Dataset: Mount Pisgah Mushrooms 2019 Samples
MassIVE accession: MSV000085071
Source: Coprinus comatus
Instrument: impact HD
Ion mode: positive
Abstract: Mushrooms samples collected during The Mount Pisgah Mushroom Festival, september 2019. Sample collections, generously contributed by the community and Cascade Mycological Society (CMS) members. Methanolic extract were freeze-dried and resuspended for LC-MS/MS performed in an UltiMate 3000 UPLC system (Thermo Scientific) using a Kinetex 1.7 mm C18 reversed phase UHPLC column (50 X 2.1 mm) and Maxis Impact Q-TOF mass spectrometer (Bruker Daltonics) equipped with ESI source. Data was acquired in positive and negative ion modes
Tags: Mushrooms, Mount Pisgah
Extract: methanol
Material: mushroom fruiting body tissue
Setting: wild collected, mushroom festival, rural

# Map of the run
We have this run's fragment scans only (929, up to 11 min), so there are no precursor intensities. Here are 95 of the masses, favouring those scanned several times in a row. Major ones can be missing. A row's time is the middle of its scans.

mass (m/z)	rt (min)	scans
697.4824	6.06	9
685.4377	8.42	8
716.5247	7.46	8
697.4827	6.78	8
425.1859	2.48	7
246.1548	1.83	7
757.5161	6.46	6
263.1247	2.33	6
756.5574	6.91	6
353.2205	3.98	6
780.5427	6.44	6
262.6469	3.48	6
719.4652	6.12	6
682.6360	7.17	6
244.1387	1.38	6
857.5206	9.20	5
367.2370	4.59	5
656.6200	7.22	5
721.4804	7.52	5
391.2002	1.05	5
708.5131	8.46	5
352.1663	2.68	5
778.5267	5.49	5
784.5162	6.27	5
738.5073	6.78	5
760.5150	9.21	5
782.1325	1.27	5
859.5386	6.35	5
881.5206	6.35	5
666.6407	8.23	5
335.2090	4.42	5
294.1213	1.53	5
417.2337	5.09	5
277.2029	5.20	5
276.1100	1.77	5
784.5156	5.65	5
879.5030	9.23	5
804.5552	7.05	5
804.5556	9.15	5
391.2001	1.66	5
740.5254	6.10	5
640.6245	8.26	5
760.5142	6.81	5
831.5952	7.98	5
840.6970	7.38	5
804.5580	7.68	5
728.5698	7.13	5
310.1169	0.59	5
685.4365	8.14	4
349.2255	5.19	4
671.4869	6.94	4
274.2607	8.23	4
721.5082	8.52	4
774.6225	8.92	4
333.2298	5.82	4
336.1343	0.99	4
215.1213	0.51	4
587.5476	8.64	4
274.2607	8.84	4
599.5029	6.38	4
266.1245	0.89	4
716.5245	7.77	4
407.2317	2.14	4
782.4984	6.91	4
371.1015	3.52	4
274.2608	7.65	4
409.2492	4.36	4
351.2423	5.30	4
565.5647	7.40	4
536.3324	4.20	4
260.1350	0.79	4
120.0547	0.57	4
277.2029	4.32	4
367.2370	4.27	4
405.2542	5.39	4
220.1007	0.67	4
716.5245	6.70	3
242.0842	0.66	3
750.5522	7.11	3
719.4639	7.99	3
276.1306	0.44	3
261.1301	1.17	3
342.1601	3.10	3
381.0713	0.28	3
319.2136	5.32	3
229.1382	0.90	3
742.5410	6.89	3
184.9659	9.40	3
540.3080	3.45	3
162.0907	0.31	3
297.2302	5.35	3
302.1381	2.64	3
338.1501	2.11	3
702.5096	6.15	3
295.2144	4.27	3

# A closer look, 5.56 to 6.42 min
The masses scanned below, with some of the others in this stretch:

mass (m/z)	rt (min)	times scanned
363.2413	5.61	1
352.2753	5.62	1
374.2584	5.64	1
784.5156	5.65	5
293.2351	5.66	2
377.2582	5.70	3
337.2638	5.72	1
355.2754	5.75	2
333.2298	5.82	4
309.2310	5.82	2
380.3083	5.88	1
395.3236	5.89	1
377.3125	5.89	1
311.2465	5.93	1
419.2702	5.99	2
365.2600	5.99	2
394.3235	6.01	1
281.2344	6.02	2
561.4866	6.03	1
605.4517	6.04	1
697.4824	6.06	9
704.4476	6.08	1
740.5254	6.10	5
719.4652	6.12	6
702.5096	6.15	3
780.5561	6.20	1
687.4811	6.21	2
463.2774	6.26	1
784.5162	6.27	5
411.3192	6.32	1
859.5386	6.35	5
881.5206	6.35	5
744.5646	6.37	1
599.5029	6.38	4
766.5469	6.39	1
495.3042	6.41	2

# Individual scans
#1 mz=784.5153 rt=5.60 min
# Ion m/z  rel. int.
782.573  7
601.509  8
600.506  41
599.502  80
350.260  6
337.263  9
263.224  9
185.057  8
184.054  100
Ion formula probably C40H76NNaO10P+. This ion alone may not settle the call. Estimated probability 0.68.
Peak assignments:
  600.506 C33H72NNaO4P+

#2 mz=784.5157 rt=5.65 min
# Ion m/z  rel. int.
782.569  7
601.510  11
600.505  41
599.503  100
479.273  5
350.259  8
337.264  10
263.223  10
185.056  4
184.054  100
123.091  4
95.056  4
Ion formula probably C40H76NNaO10P+. This ion alone may not settle the call. Estimated probability 0.86.
Peak assignments:
  263.223 C14H31O4+

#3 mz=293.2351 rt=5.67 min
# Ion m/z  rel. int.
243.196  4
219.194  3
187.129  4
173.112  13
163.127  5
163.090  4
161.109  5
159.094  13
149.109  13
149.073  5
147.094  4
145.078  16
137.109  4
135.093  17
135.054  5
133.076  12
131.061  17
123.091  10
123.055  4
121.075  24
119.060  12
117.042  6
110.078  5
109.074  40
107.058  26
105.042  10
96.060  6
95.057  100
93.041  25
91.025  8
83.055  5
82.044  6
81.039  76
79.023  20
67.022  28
Fragments with one fitting formula: 133.076 C8H9N2+, 123.091 C7H11N2+.

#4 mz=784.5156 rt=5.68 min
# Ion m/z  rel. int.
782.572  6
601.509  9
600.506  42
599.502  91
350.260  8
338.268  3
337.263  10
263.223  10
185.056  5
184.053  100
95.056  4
Ion formula probably C40H76NNaO10P+. This ion alone may not settle the call. Estimated probability 0.82.

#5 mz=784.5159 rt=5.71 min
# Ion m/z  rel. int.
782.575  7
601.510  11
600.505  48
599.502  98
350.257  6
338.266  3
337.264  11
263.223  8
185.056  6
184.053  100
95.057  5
Ion formula probably C40H76NNaO10P+. This ion alone may not settle the call. Estimated probability 0.62.
Peak assignments:
  263.223 C14H31O4+

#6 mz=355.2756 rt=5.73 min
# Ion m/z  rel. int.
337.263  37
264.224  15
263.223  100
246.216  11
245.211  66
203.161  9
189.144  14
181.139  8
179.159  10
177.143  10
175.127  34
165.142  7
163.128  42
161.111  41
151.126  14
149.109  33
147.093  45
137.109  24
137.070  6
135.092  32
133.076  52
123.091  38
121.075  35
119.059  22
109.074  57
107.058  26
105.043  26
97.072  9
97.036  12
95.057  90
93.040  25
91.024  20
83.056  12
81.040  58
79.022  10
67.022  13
Neutral losses: H2O to 337.263. Fragments with one fitting formula: 135.092 C8H11N2+, 133.076 C8H9N2+, 123.091 C7H11N2+.

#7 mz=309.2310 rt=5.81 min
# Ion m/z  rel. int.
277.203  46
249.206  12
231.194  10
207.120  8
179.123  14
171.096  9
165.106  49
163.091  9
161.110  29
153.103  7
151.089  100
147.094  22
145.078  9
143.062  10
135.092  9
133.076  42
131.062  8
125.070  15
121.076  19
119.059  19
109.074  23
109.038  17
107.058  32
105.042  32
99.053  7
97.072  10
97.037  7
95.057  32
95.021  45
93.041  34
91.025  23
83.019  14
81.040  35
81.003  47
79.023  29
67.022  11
Neutral losses: CH4O to 277.203. Fragments with one fitting formula: 133.076 C8H9N2+, 121.076 C7H9N2+.

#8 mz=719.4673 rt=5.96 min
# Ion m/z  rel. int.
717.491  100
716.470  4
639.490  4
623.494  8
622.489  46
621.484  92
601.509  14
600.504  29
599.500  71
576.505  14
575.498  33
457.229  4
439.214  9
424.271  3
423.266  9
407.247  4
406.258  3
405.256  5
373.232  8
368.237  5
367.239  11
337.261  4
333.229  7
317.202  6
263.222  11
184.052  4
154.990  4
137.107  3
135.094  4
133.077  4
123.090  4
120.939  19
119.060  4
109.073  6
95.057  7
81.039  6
Ion formula probably C39H69NaO8P+.

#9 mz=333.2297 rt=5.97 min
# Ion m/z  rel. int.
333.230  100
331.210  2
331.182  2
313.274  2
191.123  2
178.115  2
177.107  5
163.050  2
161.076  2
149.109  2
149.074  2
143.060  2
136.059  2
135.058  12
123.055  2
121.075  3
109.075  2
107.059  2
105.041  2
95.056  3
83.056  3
Fragments with one fitting formula: 143.060 C9H7N2+, 121.075 C7H9N2+, 109.075 C6H9N2+.

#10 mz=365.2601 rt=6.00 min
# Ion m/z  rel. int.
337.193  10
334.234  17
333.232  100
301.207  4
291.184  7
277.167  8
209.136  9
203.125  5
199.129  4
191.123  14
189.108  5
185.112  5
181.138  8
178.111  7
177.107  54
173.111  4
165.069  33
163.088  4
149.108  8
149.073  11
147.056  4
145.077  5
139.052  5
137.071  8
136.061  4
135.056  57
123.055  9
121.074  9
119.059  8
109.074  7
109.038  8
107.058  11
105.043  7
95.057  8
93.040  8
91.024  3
Neutral losses: CH4O to 333.232. Fragments with one fitting formula: 137.071 C7H9N2O+, 123.055 C6H7N2O+.

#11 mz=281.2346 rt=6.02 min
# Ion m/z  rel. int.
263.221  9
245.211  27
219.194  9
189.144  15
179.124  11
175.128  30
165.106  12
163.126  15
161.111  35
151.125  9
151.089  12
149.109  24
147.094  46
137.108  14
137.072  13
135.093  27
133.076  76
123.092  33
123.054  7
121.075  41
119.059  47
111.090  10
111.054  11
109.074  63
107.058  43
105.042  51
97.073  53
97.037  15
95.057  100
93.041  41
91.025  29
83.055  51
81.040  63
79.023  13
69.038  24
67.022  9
Fragments with one fitting formula: 137.108 C8H13N2+, 123.092 C7H11N2+.

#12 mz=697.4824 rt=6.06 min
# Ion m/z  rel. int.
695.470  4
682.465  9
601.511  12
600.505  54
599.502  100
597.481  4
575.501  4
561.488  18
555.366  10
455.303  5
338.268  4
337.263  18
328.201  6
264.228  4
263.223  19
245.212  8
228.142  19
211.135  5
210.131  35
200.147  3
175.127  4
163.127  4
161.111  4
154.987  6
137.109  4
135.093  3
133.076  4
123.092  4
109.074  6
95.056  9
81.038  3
The ion is C39H70O8P+. This scan alone may not settle the call.

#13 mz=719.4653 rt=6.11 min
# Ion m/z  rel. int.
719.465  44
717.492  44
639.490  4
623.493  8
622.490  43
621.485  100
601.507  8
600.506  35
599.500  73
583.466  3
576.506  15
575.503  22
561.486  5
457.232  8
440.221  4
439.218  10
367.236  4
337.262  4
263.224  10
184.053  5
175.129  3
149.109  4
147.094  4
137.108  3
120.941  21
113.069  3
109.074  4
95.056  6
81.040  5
Ion formula probably C39H69NaO8P+. Estimated probability 0.51.
Peak assignments:
  457.232 C21H39NaO7P+
  599.500 C37H68NaO4+
  621.485 C39H66NaO4+ (H3PO4 lost)
  719.465 precursor

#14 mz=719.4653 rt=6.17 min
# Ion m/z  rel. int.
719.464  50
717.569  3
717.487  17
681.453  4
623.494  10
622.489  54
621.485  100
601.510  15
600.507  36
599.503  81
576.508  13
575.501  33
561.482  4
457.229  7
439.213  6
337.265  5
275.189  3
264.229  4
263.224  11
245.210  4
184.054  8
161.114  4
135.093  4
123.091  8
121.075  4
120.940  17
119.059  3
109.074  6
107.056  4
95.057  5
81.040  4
Ion formula probably C39H69NaO8P+. Estimated probability 0.51.
Peak assignments:
  245.210 C14H29O3+
  599.503 C37H68NaO4+
  621.485 C39H66NaO4+ (H3PO4 lost)
  719.464 precursor

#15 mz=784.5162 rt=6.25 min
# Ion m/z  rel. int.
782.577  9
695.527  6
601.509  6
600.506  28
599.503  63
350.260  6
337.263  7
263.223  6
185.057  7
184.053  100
Probably PS 34:1, C40H76NO10P, as [M+Na]+. This ion alone may not settle the call. Estimated probability 0.78.

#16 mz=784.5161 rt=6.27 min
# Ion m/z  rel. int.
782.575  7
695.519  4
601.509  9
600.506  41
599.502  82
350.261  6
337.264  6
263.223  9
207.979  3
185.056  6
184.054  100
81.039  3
Ion formula probably C40H76NNaO10P+. Estimated probability 0.86. Class: Glycerophospholipids. This ion alone may not settle the call.

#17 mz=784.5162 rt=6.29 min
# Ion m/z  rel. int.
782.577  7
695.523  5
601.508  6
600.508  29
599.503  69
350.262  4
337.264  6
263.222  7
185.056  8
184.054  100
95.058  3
Ion formula probably C40H76NNaO10P+. This ion alone may not settle the call.

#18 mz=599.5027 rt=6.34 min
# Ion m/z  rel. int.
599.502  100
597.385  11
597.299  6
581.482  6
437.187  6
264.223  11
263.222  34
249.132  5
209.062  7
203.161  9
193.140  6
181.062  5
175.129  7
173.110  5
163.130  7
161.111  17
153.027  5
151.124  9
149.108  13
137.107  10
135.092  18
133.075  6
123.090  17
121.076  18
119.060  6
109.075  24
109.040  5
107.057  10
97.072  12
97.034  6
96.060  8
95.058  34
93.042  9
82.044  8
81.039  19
Fragments with one fitting formula: 151.124 C9H15N2+, 149.108 C9H13N2+, 137.107 C8H13N2+, 133.075 C8H9N2+, 121.076 C7H9N2+, 119.060 C7H7N2+, 109.040 C5H5N2O+.

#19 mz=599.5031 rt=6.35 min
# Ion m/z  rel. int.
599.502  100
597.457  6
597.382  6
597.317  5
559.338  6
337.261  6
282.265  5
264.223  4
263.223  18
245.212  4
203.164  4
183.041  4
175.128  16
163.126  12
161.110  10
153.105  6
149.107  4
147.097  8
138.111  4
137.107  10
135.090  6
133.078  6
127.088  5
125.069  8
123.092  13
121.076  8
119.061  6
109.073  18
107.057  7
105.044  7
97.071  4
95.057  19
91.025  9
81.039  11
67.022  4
Fragments with one fitting formula: 149.107 C9H13N2+, 137.107 C8H13N2+, 123.092 C7H11N2+, 121.076 C7H9N2+, 105.044 C6H5N2+.

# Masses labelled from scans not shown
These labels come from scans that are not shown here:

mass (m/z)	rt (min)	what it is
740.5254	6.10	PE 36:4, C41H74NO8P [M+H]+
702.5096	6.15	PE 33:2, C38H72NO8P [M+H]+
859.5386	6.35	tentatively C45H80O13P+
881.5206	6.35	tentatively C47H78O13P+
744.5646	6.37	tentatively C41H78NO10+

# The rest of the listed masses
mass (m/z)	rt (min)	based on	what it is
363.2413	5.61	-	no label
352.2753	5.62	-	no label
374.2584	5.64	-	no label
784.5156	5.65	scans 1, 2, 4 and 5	tentatively C40H76NNaO10P+
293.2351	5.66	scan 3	no label
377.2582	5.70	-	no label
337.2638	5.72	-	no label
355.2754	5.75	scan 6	no label
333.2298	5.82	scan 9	no label
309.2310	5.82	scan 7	no label
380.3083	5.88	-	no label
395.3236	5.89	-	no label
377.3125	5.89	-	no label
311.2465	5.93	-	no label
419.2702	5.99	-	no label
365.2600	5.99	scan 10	no label
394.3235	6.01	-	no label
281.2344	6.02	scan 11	no label
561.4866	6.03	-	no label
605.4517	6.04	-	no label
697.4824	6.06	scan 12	probably C39H70O8P+
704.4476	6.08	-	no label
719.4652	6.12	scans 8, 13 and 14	tentatively C39H69NaO8P+
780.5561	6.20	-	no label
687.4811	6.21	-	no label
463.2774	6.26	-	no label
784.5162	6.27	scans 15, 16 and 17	likely PS 34:1, C40H76NO10P [M+Na]+
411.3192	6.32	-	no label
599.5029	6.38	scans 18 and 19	no label
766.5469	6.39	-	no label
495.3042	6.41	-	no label